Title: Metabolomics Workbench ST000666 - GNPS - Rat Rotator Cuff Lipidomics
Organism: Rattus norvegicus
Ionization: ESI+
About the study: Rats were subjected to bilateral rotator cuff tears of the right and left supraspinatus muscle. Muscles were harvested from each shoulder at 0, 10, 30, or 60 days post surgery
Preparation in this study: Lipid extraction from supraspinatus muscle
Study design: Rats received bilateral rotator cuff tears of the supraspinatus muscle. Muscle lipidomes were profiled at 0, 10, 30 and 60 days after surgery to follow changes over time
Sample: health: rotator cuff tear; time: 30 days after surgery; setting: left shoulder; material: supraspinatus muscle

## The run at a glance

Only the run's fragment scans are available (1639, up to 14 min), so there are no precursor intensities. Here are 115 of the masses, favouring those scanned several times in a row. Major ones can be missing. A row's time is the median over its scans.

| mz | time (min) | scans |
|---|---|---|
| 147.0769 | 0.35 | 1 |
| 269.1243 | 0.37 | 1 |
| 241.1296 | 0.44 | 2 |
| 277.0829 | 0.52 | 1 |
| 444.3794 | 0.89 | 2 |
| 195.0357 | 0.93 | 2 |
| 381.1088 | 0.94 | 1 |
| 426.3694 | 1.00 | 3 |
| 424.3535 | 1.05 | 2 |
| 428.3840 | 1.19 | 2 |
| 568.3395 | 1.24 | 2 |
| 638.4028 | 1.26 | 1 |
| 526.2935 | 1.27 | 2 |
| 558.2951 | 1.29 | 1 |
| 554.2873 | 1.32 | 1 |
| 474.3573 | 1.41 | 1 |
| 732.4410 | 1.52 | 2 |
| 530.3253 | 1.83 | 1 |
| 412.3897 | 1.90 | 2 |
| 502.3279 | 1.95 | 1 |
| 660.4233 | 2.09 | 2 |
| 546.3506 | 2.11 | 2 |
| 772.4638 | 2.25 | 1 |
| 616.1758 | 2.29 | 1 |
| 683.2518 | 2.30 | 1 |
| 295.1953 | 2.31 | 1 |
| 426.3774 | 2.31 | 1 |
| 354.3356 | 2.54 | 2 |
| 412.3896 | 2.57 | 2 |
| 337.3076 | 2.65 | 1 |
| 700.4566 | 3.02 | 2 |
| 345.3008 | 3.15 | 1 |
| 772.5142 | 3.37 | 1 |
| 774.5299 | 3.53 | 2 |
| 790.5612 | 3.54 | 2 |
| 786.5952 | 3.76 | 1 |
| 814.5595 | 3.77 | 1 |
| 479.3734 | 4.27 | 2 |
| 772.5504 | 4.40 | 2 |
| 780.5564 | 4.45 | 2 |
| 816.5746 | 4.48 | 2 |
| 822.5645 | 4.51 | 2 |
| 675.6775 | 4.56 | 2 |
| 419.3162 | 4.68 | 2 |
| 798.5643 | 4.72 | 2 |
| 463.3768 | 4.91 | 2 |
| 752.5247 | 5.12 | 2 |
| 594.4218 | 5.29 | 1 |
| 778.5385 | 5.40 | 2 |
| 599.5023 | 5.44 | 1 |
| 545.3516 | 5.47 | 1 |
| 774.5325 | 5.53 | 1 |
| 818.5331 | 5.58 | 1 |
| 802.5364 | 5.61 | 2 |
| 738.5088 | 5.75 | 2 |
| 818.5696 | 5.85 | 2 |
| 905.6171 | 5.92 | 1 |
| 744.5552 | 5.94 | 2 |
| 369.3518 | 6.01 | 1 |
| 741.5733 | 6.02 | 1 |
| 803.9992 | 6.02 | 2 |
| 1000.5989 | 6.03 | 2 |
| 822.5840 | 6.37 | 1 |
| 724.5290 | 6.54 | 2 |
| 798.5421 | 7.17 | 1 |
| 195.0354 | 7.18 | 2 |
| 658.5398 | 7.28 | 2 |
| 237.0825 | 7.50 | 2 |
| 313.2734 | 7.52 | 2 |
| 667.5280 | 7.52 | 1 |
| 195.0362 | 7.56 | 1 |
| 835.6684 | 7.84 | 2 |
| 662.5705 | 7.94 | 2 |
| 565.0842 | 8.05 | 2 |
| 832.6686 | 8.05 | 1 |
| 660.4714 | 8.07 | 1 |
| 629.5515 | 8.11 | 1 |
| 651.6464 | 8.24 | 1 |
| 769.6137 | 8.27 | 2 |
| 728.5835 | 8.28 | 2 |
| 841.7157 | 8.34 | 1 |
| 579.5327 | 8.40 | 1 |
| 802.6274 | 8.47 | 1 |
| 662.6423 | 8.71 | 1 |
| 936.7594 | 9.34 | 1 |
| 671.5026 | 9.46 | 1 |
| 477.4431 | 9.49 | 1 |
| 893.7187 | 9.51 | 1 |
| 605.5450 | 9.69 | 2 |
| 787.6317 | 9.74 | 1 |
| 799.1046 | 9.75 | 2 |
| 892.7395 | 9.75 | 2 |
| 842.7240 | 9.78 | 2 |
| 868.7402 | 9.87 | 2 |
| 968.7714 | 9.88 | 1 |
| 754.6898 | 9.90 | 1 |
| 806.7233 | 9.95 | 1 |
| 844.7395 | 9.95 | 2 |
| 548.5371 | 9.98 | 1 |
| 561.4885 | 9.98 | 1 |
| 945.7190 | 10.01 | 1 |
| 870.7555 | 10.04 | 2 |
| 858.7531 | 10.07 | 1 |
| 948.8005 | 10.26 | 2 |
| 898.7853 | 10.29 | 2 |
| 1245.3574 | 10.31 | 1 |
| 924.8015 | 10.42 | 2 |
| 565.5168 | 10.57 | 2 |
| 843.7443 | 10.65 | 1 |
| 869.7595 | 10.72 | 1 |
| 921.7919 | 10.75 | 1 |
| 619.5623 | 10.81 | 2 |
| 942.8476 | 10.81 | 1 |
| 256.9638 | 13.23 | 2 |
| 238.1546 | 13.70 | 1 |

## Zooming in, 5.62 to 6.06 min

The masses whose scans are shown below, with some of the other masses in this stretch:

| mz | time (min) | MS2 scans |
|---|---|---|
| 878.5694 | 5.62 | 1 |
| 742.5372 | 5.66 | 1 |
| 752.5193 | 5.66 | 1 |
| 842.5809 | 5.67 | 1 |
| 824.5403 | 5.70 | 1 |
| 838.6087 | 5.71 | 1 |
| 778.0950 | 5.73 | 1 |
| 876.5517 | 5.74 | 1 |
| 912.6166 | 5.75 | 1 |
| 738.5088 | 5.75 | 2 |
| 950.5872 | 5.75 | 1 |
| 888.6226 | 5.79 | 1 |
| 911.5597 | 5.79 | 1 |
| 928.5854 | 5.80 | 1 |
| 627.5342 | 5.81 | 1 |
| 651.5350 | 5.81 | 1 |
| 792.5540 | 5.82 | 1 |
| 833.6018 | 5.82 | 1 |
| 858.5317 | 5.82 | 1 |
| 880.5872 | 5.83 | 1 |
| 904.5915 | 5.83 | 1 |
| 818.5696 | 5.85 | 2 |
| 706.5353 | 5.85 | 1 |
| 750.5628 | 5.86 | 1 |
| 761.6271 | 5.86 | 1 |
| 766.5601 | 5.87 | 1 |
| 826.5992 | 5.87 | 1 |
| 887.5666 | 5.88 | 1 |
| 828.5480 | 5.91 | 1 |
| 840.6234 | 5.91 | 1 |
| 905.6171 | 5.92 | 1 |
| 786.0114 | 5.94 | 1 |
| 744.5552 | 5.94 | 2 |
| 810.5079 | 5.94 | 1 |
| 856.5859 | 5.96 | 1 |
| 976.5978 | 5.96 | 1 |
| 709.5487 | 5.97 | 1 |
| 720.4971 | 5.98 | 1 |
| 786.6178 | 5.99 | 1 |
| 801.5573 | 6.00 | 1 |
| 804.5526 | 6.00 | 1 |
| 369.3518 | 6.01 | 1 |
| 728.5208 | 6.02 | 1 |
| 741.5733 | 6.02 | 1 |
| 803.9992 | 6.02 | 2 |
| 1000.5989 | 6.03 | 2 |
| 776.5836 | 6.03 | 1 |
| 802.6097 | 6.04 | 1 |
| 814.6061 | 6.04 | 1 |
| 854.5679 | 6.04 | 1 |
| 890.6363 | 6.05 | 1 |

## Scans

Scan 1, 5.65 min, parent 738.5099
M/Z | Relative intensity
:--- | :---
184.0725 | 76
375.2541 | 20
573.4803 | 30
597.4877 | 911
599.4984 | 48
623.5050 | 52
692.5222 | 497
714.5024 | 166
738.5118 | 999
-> Ion formula probably C41H73NO8P+. Estimated probability 0.85.
Peak assignments: 597.4877 C39H65O4+ loss of C2H8NO4P; 738.5118 C41H73NO8P+ precursor

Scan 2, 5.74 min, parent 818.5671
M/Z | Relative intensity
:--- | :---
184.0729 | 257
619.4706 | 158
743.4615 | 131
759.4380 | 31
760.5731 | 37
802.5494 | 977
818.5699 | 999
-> Ion formula probably C47H81NO8P+. Estimated probability 0.62.
Peak assignments: 802.5494 C47H79O8P+•; 818.5699 C47H81NO8P+ precursor

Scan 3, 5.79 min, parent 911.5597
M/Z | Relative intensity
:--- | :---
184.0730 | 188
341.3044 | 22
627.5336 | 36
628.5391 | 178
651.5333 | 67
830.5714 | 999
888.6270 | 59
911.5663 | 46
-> Ion formula probably C49H84O13P+. A better scan would help confirm this.

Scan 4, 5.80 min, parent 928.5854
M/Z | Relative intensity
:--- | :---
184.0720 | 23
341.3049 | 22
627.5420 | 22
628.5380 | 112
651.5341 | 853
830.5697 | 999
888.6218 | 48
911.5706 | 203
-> The ion is C49H87NO13P+. Estimated probability 0.90. Likely class: Glycerophospholipids.
Peak assignments: 830.5697 C48H81NO8P+

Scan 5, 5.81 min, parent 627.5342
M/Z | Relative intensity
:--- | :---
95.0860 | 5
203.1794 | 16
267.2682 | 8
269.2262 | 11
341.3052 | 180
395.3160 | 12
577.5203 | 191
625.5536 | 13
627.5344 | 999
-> Likely formula C41H72O5 ([M+H-H2O]+, ion C41H71O4+). Estimated probability 0.79.
Peak assignments: 203.1794 C15H23+; 267.2682 C18H35O+; 269.2262 C20H29+; 341.3052 C21H41O3+; 395.3160 C24H43O4+; 577.5203 C37H69O4+ loss of C4H2; 627.5344 C41H71O4+ precursor

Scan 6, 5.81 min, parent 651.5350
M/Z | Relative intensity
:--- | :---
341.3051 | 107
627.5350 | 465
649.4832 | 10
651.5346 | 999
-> Reads as inorganic or metal-containing ion. Estimated probability 0.80.

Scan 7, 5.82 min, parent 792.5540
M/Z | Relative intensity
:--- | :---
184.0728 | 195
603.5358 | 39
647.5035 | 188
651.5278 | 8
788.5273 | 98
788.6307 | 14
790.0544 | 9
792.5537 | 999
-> Ion formula probably C45H79NO8P+. Estimated probability 0.86.
Peak assignments: 603.5358 C39H71O4+ loss of C6H8NO4P; 792.5537 C45H79NO8P+ precursor

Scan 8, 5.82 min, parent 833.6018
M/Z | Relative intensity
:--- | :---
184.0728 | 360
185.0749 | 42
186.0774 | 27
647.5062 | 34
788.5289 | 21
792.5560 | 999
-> Ion formula probably C44H86N2O10P+.

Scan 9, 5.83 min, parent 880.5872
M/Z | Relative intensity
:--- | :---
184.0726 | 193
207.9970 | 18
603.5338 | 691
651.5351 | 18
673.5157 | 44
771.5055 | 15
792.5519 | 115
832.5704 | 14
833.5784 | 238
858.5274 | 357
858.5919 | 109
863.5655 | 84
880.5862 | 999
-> Ion formula probably C45H87NO13P+. A better scan would help confirm this. Estimated probability 0.82.
Peak assignments: 603.5338 C39H71O4+; 673.5157 C38H74O7P+; 833.5784 C44H84NO11P+•; 863.5655 C45H84O13P+ loss of NH3; 880.5862 C45H87NO13P+ precursor

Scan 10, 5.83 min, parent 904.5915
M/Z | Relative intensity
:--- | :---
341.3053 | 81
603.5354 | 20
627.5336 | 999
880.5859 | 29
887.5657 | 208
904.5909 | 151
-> PI 38:4, C47H83O13P, [M+NH4]+; phosphatidylinositol by its class-specific fragments.
Peak assignments: 341.3053 C21H41O3+; 627.5336 C41H71O4+; 887.5657 C47H84O13P+ loss of NH3; 904.5909 C47H87NO13P+ precursor

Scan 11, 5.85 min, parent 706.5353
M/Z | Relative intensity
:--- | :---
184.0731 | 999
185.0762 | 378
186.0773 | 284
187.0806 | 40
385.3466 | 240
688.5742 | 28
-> Fragments are those of a phosphatidylcholine. Mass fits PC 30:0, C38H76NO8P, as [M+H]+.
Peak assignments: 385.3466 C27H45O+

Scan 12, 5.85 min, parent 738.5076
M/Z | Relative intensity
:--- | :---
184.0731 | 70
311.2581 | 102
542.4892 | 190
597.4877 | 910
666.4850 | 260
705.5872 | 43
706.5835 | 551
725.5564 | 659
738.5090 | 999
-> The ion is C41H73NO8P+. Estimated probability 0.99.
Peak assignments: 311.2581 C19H35O3+; 597.4877 C39H65O4+ loss of C2H8NO4P; 666.4850 C38H69NO6P+ loss of C3H4O2; 738.5090 C41H73NO8P+ precursor

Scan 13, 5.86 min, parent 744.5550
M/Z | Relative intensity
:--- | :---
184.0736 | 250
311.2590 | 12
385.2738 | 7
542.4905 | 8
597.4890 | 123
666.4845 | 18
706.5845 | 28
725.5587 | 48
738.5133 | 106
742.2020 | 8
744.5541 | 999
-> Ion formula probably C41H79NO8P+. Estimated probability 0.79.
Peak assignments: 311.2590 C19H35O3+; 597.4890 C39H65O4+; 666.4845 C38H69NO6P+; 744.5541 C41H79NO8P+ precursor

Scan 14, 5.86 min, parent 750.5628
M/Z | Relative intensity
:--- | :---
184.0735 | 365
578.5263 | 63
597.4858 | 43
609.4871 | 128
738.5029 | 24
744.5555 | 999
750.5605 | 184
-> Ion formula probably C40H81NO9P+. Much of the strong signal is not assigned to this ion.

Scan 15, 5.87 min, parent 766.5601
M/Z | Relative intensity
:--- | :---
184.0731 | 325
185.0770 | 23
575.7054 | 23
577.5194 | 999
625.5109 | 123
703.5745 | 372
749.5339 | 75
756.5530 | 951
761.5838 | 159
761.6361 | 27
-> Fragments are those of a phosphatidylglycerol (or its isomer BMP). Mass fits PG 34:1, C40H77O10P, as [M+NH4]+. Sum composition; the individual chains are not resolved.
Peak assignments: 577.5194 C37H69O4+; 749.5339 C40H78O10P+ loss of NH3

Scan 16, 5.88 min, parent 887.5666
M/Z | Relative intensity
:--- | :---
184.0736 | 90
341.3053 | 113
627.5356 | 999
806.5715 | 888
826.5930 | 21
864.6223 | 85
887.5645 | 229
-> Comes out with scan 10, and together they fit one molecule, C47H83O13P, as [M+NH4]+ there and [M+H]+ here. The ion is then C47H84O13P+.
Peak assignments: 341.3053 C21H41O3+; 627.5356 C41H71O4+; 887.5645 C47H84O13P+ precursor

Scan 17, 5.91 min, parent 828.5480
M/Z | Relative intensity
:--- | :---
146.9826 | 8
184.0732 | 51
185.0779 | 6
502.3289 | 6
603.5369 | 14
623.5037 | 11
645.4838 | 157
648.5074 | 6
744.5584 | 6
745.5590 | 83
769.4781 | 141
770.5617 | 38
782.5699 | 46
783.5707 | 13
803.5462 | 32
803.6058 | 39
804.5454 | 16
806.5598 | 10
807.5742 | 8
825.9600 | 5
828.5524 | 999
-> Likely formula C46H80NO8P ([M+Na]+, ion C46H80NNaO8P+). Estimated probability 0.86. Likely class: Glycerophospholipids.
Peak assignments: 146.9826 C2H5NaO4P+; 603.5369 C39H71O4+; 769.4781 C43H71NaO8P+ loss of C3H9N; 770.5617 C45H80NaO6P+•; 828.5524 C46H80NNaO8P+ precursor

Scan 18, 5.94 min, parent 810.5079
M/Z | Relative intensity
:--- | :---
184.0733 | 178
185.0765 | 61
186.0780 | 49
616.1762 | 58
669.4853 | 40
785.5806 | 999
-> Ion formula probably C45H74NNaO8P+. This ion alone may not settle the call. Much of the strong signal is not assigned to this ion.

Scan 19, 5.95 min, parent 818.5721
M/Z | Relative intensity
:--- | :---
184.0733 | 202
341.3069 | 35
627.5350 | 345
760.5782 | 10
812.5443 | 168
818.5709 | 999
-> Ion formula probably C47H81NO8P+. A better scan would help confirm this. Estimated probability 0.78.
Peak assignments: 627.5350 C41H71O4+ loss of C6H10NO4P; 818.5709 C47H81NO8P+ precursor

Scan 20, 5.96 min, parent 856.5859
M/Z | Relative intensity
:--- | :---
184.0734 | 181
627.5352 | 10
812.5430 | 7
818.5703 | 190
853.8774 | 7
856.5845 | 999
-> Lipid: PC 42:9 (C50H82NO8P, [M+H]+).
Peak assignments: 627.5352 C41H71O4+; 818.5703 C47H81NO8P+ loss of C3H2; 856.5845 C50H83NO8P+ precursor

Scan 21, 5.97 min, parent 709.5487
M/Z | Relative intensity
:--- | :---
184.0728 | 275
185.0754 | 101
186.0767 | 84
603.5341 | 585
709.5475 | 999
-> Likely the lipid PC 29:0 (C37H74NO8P, [M+NH4]+). Estimated probability 0.72.

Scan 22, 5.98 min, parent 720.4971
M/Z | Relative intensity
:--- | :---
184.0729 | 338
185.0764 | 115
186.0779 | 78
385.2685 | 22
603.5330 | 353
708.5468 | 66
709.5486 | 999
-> Ion formula probably C41H71NO7P+.

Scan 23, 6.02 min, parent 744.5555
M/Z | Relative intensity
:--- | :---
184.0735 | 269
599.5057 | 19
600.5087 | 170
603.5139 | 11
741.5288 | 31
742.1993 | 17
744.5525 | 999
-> Ion formula probably C41H79NO8P+. Estimated probability 0.80.
Peak assignments: 599.5057 C39H67O4+; 600.5087 C35H71NO4P+ loss of C6H8O4; 744.5525 C41H79NO8P+ precursor

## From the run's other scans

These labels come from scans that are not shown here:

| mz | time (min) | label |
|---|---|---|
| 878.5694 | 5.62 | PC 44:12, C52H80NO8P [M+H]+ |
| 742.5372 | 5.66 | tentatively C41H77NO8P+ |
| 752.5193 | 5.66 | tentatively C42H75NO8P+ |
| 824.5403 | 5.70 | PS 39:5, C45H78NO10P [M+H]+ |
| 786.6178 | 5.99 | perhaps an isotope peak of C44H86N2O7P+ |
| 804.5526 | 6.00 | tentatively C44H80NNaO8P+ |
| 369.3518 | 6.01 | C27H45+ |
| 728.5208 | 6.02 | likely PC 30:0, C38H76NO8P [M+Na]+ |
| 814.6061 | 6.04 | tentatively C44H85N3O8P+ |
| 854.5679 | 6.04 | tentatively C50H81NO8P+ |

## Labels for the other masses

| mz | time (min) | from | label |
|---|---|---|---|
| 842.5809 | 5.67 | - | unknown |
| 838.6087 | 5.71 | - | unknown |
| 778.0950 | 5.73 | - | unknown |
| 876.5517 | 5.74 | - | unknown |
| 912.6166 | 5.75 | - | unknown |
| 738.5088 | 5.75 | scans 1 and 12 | tentatively C41H73NO8P+ |
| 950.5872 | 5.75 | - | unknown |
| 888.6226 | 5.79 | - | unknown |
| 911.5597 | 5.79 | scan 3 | tentatively C49H84O13P+ |
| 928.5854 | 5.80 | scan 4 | C49H87NO13P+ |
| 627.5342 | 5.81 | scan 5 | probably C41H72O5 [M+H-H2O]+ |
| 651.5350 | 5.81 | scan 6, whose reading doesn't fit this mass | unknown |
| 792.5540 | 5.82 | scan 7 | tentatively C45H79NO8P+ |
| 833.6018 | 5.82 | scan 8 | tentatively C44H86N2O10P+ |
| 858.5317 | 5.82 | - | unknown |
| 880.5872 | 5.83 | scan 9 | tentatively C45H87NO13P+ |
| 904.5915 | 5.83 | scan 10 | PI 38:4, C47H83O13P [M+NH4]+ |
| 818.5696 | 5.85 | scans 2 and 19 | tentatively C47H81NO8P+ |
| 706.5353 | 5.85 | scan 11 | PC 30:0, C38H76NO8P [M+H]+ |
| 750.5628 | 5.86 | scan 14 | tentatively C40H81NO9P+ (the spectrum may be mixed) |
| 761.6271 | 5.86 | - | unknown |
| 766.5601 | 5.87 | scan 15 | PG 34:1 or its isomer BMP, C40H77O10P [M+NH4]+ |
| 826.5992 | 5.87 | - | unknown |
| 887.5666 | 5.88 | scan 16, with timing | probably [M+H]+ of the molecule that gives 904.5915 (PI 38:4) |
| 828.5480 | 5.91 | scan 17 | probably C46H80NO8P [M+Na]+ |
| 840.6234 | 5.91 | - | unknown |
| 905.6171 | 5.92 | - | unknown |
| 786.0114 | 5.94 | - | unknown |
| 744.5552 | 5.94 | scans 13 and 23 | tentatively C41H79NO8P+ |
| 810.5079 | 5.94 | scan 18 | tentatively C45H74NNaO8P+ (the spectrum may be mixed) |
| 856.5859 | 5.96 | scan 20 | PC 42:9, C50H82NO8P [M+H]+ |
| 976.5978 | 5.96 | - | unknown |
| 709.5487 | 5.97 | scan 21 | likely PC 29:0, C37H74NO8P [M+NH4]+ |
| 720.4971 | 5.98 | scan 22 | tentatively C41H71NO7P+ |
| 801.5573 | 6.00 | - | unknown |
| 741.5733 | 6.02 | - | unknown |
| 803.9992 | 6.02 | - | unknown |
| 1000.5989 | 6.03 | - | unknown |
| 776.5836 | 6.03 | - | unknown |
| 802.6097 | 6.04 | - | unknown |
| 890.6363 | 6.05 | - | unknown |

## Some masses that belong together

- At 5.83 min, 2 masses probably come from one molecule, PI 38:4 (C47H83O13P): 904.5915 [M+NH4]+ and 887.5666 [M+H]+.